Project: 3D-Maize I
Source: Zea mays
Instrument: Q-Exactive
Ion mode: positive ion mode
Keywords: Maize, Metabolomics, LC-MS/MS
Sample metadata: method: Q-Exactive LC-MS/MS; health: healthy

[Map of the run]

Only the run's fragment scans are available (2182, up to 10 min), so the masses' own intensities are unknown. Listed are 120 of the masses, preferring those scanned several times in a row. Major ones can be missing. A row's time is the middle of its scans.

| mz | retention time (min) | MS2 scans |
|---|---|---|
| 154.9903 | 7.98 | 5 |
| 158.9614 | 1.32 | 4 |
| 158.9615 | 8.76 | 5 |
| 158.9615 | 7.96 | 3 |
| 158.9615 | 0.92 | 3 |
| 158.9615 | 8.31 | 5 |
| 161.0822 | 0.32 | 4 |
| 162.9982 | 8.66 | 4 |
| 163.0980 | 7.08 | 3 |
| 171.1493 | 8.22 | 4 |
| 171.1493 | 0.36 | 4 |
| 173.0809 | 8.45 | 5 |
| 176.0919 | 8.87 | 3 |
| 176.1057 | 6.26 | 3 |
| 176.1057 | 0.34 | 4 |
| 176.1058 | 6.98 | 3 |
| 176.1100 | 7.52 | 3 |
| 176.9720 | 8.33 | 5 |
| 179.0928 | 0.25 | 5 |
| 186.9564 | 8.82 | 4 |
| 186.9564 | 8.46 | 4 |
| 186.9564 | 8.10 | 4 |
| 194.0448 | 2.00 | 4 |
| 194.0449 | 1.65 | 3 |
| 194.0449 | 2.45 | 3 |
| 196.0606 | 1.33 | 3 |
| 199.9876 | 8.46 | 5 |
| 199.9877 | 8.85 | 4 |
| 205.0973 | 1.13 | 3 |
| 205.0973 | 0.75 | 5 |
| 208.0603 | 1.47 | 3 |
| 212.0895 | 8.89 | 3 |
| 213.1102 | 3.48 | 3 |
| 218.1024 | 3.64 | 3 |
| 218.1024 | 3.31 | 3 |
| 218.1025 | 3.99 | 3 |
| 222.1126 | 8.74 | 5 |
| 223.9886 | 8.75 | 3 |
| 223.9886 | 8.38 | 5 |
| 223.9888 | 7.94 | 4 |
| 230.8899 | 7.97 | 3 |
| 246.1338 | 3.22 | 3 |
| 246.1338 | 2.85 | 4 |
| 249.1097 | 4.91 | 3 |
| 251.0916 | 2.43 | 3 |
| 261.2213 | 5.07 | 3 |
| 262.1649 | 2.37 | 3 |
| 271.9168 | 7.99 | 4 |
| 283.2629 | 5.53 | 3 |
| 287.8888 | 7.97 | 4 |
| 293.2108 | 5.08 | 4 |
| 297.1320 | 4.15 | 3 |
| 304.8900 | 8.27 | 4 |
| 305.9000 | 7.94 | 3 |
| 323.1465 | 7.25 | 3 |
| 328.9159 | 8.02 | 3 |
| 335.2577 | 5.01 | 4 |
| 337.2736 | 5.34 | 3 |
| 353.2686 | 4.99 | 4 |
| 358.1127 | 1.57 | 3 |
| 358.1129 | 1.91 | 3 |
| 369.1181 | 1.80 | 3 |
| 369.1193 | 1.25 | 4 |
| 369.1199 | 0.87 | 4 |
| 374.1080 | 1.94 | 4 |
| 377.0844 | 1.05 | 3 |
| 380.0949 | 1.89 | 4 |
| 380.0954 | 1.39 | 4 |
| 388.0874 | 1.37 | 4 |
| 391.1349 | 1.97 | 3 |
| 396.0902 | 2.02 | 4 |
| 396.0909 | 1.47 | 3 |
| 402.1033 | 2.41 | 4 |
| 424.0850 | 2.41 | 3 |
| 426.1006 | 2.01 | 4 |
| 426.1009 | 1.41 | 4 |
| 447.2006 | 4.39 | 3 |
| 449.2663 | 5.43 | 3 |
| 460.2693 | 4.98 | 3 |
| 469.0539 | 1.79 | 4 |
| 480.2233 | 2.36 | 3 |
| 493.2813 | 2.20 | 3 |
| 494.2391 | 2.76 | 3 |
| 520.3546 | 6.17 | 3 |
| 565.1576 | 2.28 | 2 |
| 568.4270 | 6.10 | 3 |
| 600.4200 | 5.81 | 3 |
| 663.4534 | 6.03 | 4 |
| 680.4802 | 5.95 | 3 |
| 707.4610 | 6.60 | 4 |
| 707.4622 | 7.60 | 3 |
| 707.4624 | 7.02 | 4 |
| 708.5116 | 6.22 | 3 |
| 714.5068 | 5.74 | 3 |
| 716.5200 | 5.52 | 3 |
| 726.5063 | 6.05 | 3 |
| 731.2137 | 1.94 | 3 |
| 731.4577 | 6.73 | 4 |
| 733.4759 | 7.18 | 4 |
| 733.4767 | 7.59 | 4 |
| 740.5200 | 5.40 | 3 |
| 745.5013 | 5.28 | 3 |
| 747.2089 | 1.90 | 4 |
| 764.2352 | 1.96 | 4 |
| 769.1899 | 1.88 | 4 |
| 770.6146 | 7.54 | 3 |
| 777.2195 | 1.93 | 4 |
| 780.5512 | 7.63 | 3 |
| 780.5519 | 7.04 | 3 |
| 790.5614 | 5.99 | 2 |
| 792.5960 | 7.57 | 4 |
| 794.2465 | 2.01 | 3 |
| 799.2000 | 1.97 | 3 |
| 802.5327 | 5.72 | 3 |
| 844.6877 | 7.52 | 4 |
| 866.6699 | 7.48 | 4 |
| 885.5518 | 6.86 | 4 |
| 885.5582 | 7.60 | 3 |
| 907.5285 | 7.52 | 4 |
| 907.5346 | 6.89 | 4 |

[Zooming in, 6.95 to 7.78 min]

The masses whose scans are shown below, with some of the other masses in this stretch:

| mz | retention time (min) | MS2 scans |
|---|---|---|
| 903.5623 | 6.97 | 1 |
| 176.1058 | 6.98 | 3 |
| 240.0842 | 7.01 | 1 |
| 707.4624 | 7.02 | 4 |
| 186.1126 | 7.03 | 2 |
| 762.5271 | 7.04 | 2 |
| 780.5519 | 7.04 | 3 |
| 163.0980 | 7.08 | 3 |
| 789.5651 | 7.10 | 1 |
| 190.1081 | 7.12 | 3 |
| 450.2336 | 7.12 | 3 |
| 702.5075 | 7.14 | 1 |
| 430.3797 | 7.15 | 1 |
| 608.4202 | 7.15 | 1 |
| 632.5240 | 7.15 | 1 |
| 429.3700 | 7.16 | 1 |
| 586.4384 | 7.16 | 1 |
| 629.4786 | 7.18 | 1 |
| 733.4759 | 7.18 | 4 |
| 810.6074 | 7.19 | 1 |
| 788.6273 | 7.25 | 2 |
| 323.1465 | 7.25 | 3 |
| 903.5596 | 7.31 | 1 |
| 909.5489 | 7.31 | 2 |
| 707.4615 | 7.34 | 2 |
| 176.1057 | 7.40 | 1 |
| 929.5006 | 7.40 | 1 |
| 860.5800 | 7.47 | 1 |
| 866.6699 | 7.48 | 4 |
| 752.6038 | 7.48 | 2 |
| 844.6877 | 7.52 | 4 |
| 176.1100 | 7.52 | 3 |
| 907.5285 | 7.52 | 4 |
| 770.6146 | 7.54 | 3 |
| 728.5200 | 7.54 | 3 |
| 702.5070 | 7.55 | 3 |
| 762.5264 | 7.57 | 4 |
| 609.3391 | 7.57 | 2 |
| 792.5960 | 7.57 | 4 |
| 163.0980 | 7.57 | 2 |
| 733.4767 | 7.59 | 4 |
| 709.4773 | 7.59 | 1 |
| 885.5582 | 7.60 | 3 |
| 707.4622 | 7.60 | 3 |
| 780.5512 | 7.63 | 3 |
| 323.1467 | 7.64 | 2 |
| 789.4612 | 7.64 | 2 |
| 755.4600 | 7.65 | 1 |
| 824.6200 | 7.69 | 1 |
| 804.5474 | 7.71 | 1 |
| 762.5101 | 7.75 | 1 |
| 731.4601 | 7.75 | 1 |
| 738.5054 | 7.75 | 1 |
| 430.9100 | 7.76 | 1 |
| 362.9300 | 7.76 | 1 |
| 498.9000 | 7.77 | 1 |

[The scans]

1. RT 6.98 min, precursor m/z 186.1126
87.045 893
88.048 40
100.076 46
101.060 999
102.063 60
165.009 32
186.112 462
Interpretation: Composition C9H16NO3+; not identified further. Confidence 0.99.
Assigned peaks:
87.045: C4H7O2+ (loss of C5H9NO)
100.076: C5H10NO+ (loss of C4H6O2)
101.060: C5H9O2+ (loss of C4H7NO)
186.112: C9H16NO3+ precursor

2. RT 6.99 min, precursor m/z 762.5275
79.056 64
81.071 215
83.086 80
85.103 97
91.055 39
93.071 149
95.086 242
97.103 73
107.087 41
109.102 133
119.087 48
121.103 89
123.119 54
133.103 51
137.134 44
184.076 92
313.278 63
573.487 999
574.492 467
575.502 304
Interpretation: Fragments are those of a phosphatidylglycerol (or its isomer BMP). Mass fits PG 34:3, C40H73O10P, as [M+NH4]+. Only the total of carbons and double bonds is known.
Assigned peaks:
83.086: C6H11+
95.086: C7H11+
107.087: C8H11+
109.102: C8H13+

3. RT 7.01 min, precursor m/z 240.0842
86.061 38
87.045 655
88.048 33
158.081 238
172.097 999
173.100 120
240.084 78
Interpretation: Likely formula C9H15NO5 ([M+Na]+, ion C9H15NNaO5+). This ion alone may not settle the call. Confidence 0.92.
Assigned peaks:
87.045: C4H7O2+
158.081: C7H12NO3+ (loss of C2H3NaO2)
172.097: C8H14NO3+ (loss of CHNaO2)
240.084: C9H15NNaO5+ precursor

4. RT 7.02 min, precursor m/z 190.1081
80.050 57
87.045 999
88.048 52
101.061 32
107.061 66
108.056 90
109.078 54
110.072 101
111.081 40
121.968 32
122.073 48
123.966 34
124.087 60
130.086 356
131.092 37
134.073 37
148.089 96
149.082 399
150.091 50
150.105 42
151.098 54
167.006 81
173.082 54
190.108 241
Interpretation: Composition C8H16NO4+; not identified further. Confidence 0.91.
Assigned peaks:
80.050: C5H6N+
87.045: C4H7O2+
111.081: C7H11O+ (loss of CH5NO3)
130.086: C6H12NO2+ (loss of C2H4O2)
149.082: C6H13O4+ (loss of C2H3N)
173.082: C8H13O4+ (loss of NH3)
190.108: C8H16NO4+ precursor

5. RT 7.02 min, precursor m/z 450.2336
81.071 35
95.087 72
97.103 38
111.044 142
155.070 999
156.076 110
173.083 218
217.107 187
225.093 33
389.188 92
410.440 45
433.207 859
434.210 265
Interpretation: Composition C20H36NO10+; not identified further. Confidence 0.99. Likely class: Carboxylic acids and derivatives.
Assigned peaks:
95.087: C7H11+
111.044: C6H7O2+
155.070: C8H11O3+
173.083: C11H11NO+•
217.107: C10H17O5+
433.207: C20H33O10+ (loss of NH3)

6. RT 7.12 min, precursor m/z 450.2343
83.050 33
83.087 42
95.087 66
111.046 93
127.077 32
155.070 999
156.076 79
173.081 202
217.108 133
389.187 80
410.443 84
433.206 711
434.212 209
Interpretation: Ion formula probably C20H36NO10+. This ion alone may not settle the call. Confidence 0.51.
Assigned peaks:
83.087: C6H11+
95.087: C7H11+
155.070: C8H11O3+
173.081: C8H13O4+
217.108: C10H17O5+

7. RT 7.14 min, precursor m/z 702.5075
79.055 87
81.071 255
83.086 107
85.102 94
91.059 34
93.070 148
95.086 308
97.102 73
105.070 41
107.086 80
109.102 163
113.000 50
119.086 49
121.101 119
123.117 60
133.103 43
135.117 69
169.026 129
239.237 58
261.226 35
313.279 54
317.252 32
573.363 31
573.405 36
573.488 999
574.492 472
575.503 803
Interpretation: Ion formula probably C38H73NO8P+. Confidence 0.68.
Chance of each structure for C38H69O8P [M+NH4]+:
CCC=CCC=CCC=CCCCCCCCC(=O)OC(COC(=O)CCCCCCCCCCCCCCC)COP(=O)(O)OC: 13%
something else: 87%
Assigned peaks:
79.055: C6H7+
81.071: C6H9+
83.086: C6H11+
85.102: C6H13+
93.070: C7H9+
95.086: C7H11+
97.102: C7H13+
105.070: C8H9+
107.086: C8H11+
109.102: C8H13+
113.000: CH6O4P+
119.086: C9H11+
121.101: C9H13+
123.117: C9H15+
135.117: C10H15+
169.026: C4H10O5P+
239.237: C16H31O+
573.488: C37H65O4+

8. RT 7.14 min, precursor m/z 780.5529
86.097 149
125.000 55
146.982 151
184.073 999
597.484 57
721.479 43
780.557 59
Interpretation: Probably PC 36:5, C44H78NO8P, as [M+H]+. Confidence 0.82.
Assigned peaks:
86.097: C5H12N+
125.000: C2H6O4P+
184.073: C5H15NO4P+
780.557: C44H79NO8P+ precursor

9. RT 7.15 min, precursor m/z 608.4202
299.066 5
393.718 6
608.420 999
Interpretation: Ion formula probably C36H60NNaO3P+. This ion alone may not settle the call.

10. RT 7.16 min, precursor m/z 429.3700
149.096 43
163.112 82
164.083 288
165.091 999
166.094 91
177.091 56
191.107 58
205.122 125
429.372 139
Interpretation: Fragments with one fitting formula: 163.112 C11H15O+. Ranked ion formulas (unconfirmed): C24H49N2O4+ 0.14. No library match.

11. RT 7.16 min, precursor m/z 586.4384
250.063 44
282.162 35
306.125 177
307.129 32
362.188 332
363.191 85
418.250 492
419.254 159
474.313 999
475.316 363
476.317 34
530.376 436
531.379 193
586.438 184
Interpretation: Likely formula C36H60NO3P ([M+H]+, ion C36H61NO3P+). Confidence 0.83.
Chance of each structure for C36H60NO3P [M+H]+:
CCCCN(CCCC)P(=O)(Oc1ccc(C(C)(C)C)cc1C(C)(C)C)Oc1ccc(C(C)(C)C)cc1C(C)(C)C (in silico): 11%
CC(C)(C)c1cc(C(C)(C)C)c(OP(N)(=O)Oc2c(C(C)(C)C)cc(C(C)(C)C)cc2C(C)(C)C)c(C(C)(C)C)c1 (in silico): 3%
something else: 86%
Assigned peaks:
250.063: C12H13NO3P+
362.188: C20H29NO3P+
418.250: C24H37NO3P+
474.313: C28H45NO3P+
530.376: C32H53NO3P+ (loss of C4H8)
586.438: C36H61NO3P+ precursor

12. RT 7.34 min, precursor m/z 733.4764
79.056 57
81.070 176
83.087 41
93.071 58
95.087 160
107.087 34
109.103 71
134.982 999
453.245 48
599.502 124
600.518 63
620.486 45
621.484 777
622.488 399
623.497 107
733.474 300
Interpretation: [M+Na]+ of C40H71O8P; a weak lead is CCCCCC=CCC=CCCCCCCCC(=O)OCC(COP(=O)(O)OC)OC(=O)CCCCCCCC=CCC=CCCCCC or something close to it. Confidence 0.61.
Assigned peaks:
81.070: C6H9+
134.982: CH5NaO4P+
599.502: C37H68NaO4+
733.474: C40H71NaO8P+ precursor

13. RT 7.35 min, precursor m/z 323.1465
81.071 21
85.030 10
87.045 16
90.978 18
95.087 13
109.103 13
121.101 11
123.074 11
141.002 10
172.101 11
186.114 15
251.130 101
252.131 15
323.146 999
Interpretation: Likely formula C15H24O6 ([M+Na]+, ion C15H24NaO6+).

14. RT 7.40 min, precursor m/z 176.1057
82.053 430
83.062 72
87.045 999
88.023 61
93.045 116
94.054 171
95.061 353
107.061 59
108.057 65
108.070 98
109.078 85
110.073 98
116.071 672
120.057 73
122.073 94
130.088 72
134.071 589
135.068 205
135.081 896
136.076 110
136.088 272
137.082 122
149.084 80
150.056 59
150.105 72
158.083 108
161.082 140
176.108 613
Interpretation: Ion formula probably C11H14NO+.

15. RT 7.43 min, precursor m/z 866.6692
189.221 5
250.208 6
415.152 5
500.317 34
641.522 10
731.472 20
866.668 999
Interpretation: Ion formula probably C48H93NNaO10+.

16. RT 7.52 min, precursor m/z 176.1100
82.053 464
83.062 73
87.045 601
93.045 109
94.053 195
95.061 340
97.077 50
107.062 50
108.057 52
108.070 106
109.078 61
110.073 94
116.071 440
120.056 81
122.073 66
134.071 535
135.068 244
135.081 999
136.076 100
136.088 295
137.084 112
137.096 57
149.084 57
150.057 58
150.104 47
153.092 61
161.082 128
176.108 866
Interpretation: Ion formula probably C11H14NO+.

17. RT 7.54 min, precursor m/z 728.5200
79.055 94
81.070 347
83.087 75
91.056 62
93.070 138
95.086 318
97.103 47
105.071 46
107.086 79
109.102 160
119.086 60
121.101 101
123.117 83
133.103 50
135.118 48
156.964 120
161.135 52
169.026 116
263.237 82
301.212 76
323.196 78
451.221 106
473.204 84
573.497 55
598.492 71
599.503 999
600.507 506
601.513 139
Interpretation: Likely CCCCCC=CCC=CCCCCCCCC(=O)OCC(COP(=O)(O)OC)OC(=O)CCCCCCCC=CCC=CCCCCC or a close isomer (C40H71O8P, [M+NH4]+). Confidence 0.71.
Assigned peaks:
79.055: C6H7+
81.070: C6H9+
93.070: C7H9+
95.086: C7H11+
107.086: C8H11+
109.102: C8H13+
119.086: C9H11+
121.101: C9H13+
123.117: C9H15+
169.026: C4H10O5P+
263.237: C18H31O+
599.503: C39H67O4+

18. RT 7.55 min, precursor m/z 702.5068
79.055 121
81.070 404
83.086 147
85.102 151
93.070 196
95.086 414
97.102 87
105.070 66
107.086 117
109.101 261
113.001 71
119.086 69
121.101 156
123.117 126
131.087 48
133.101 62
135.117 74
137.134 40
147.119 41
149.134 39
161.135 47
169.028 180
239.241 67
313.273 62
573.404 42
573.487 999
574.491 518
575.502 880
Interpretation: Ion formula probably C38H73NO8P+. Confidence 0.68.
Assigned peaks:
79.055: C6H7+
81.070: C6H9+
83.086: C6H11+
85.102: C6H13+
93.070: C7H9+
95.086: C7H11+
97.102: C7H13+
105.070: C8H9+
107.086: C8H11+
109.101: C8H13+
119.086: C9H11+
121.101: C9H13+
123.117: C9H15+
133.101: C10H13+
135.117: C10H15+

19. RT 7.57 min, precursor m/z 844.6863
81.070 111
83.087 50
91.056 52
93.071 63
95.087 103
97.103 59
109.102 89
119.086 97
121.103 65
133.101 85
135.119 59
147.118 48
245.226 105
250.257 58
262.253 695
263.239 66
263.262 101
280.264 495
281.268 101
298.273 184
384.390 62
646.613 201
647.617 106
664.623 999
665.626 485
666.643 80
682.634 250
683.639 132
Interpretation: Composition C48H94NO10+; not identified further. Confidence 0.97.
Assigned peaks:
81.070: C6H9+
109.102: C8H13+
119.086: C9H11+
133.101: C10H13+
245.226: C18H29+
262.253: C18H32N+
280.264: C18H34NO+
666.643: C42H84NO4+
682.634: C42H84NO5+

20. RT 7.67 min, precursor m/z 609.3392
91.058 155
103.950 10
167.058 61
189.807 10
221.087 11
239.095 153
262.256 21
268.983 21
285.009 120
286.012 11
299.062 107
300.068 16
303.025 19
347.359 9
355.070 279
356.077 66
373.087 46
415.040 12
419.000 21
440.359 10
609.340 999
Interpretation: Reads as siloxane background ion. Confidence 0.95.

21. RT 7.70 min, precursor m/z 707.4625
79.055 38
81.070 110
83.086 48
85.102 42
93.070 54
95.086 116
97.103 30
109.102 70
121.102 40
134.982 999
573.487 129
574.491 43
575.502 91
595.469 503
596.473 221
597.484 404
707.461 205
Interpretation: Likely formula C38H69O8P ([M+Na]+, ion C38H69NaO8P+). A better scan would help confirm this. Confidence 0.75.
Chance of each structure for C38H69O8P [M+Na]+:
CCC=CCC=CCC=CCCCCCCCC(=O)OC(COC(=O)CCCCCCCCCCCCCCC)COP(=O)(O)OC: 16%
CCC=CCC=CCC=CCCCCCCCCCC(=O)OC(COC(=O)CCCCCCCCCCCCC)COP(=O)(O)OC: 9%
CCCCC=CCC=CCCCCCCCC(=O)OC(COC(=O)CCCCCCCC=CCCCCCCC)COP(=O)(O)OC: 4%
something else: 71%
Assigned peaks:
81.070: C6H9+
83.086: C6H11+
85.102: C6H13+
93.070: C7H9+
95.086: C7H11+
109.102: C8H13+
134.982: CH5NaO4P+
575.502: C35H68NaO4+
595.469: C37H64NaO4+
707.461: C38H69NaO8P+ precursor

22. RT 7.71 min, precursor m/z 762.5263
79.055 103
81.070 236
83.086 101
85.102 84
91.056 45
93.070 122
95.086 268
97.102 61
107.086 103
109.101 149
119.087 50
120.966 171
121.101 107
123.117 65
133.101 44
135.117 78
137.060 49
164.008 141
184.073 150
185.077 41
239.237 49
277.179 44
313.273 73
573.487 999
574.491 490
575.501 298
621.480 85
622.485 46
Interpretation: Ion formula probably C38H78NNaO10P+. This ion alone may not settle the call. Confidence 0.85.
Assigned peaks:
79.055: C6H7+
81.070: C6H9+
83.086: C6H11+
85.102: C6H13+
93.070: C7H9+
95.086: C7H11+
97.102: C7H13+
107.086: C8H11+
109.101: C8H13+
121.101: C9H13+
123.117: C9H15+
133.101: C10H13+
135.117: C10H15+
137.060: C8H9O2+
164.008: C2H8NNaO4P+
239.237: C16H31O+
575.501: C35H68NaO4+

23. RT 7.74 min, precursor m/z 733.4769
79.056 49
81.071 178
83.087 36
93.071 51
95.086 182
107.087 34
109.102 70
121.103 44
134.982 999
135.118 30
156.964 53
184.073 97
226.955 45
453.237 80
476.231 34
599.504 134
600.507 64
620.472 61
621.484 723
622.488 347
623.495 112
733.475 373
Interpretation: [M+Na]+ of C40H71O8P; a weak lead is CCCCCC=CCC=CCCCCCCCC(=O)OCC(COP(=O)(O)OC)OC(=O)CCCCCCCC=CCC=CCCCCC or something close to it. A better scan would help confirm this. Confidence 0.57.
Assigned peaks:
81.071: C6H9+
95.086: C7H11+
109.102: C8H13+
134.982: CH5NaO4P+
733.475: C40H71NaO8P+ precursor

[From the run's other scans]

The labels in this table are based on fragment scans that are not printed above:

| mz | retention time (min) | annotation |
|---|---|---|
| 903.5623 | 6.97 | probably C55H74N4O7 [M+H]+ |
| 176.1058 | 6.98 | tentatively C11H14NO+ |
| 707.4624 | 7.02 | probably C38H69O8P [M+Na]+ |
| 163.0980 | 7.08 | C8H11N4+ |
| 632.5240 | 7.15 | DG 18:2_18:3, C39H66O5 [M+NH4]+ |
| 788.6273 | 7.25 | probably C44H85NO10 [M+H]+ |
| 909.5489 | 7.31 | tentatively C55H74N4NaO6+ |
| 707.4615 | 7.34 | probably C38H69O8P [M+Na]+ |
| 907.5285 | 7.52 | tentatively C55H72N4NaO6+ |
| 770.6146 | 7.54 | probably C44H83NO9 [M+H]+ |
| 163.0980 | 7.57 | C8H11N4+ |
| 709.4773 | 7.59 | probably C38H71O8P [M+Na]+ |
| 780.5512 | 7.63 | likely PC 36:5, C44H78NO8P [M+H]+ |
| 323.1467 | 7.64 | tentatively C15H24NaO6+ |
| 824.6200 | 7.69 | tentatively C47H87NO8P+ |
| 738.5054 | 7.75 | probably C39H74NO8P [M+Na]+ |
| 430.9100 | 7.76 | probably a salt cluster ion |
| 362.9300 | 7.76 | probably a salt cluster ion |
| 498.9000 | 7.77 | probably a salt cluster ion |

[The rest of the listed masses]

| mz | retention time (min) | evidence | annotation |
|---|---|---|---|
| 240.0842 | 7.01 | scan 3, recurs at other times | probably C9H15NO5 [M+Na]+ (perhaps background, or a peak's tail) |
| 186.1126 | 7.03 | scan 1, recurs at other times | C9H16NO3+ (perhaps background, or a peak's tail) |
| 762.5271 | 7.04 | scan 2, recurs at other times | PG 34:3 or its isomer BMP, C40H73O10P [M+NH4]+ (perhaps background, or a peak's tail) |
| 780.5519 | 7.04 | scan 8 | likely PC 36:5, C44H78NO8P [M+H]+ |
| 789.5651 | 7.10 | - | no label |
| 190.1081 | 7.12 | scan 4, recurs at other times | C8H16NO4+ (perhaps background, or a peak's tail) |
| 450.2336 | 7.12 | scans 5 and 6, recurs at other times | C20H36NO10+ (perhaps background, or a peak's tail) |
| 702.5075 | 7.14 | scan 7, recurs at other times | tentatively C38H73NO8P+ (perhaps background, or a peak's tail) |
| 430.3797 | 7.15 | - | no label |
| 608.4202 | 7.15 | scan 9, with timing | probably [M+Na]+ of the molecule that gives 586.4384 (C36H60NO3P) |
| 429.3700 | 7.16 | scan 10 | no label |
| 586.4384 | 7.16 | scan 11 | probably C36H60NO3P [M+H]+ |
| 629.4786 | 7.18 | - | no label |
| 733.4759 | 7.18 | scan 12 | tentatively CCCCCC=CCC=CCCCCCCCC(=O)OCC(COP(=O)(O)OC)OC(=O)CCCCCCCC=CCC=CCCCCC or an isomer, C40H71O8P [M+Na]+ |
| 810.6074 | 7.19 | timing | probably [M+Na]+ of the molecule that gives 788.6273 (C44H85NO10) |
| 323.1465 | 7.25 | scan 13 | probably C15H24O6 [M+Na]+ |
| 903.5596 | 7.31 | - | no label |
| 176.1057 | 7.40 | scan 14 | tentatively C11H14NO+ |
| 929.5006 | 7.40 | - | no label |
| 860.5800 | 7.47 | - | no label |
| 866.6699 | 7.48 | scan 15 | tentatively C48H93NNaO10+ |
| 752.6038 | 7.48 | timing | probably [M+H-H2O]+ of the molecule that gives 770.6146 (C44H83NO9) |
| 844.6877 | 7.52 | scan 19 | C48H94NO10+ |
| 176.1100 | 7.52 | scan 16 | tentatively C11H14NO+ |
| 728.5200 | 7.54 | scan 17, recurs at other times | likely CCCCCC=CCC=CCCCCCCCC(=O)OCC(COP(=O)(O)OC)OC(=O)CCCCCCCC=CCC=CCCCCC or an isomer, C40H71O8P [M+NH4]+ (perhaps background, or a peak's tail) |
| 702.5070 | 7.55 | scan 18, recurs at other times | tentatively C38H73NO8P+ (perhaps background, or a peak's tail) |
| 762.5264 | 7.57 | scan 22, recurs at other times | tentatively C38H78NNaO10P+ (perhaps background, or a peak's tail) |
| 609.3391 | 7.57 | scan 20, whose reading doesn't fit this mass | no label |
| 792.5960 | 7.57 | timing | probably [M+Na]+ of the molecule that gives 770.6146 (C44H83NO9) |
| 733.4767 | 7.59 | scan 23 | tentatively CCCCCC=CCC=CCCCCCCCC(=O)OCC(COP(=O)(O)OC)OC(=O)CCCCCCCC=CCC=CCCCCC or an isomer, C40H71O8P [M+Na]+ |
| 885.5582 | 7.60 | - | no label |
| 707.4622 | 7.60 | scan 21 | probably C38H69O8P [M+Na]+ |
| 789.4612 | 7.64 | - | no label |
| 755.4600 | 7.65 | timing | probably [M+2Na-H]+ of the molecule that gives 733.4767 (C40H71O8P) |
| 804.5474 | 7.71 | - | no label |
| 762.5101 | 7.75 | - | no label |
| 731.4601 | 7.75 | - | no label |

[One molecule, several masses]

- At 7.16 min, 2 masses probably come from one molecule, C36H60NO3P: 586.4384 [M+H]+ and 608.4202 [M+Na]+.
- At 7.25 min, 2 masses probably come from one molecule, C44H85NO10: 788.6273 [M+H]+ and 810.6074 [M+Na]+.
- At 7.54 min, 3 masses probably come from one molecule, C44H83NO9: 770.6146 [M+H]+, 792.5960 [M+Na]+ and 752.6038 [M+H-H2O]+.
- At 7.59 min, 2 masses probably come from one molecule, tentatively CCCCCC=CCC=CCCCCCCCC(=O)OCC(COP(=O)(O)OC)OC(=O)CCCCCCCC=CCC=CCCCCC or an isomer (C40H71O8P): 733.4767 [M+Na]+ and 755.4600 [M+2Na-H]+.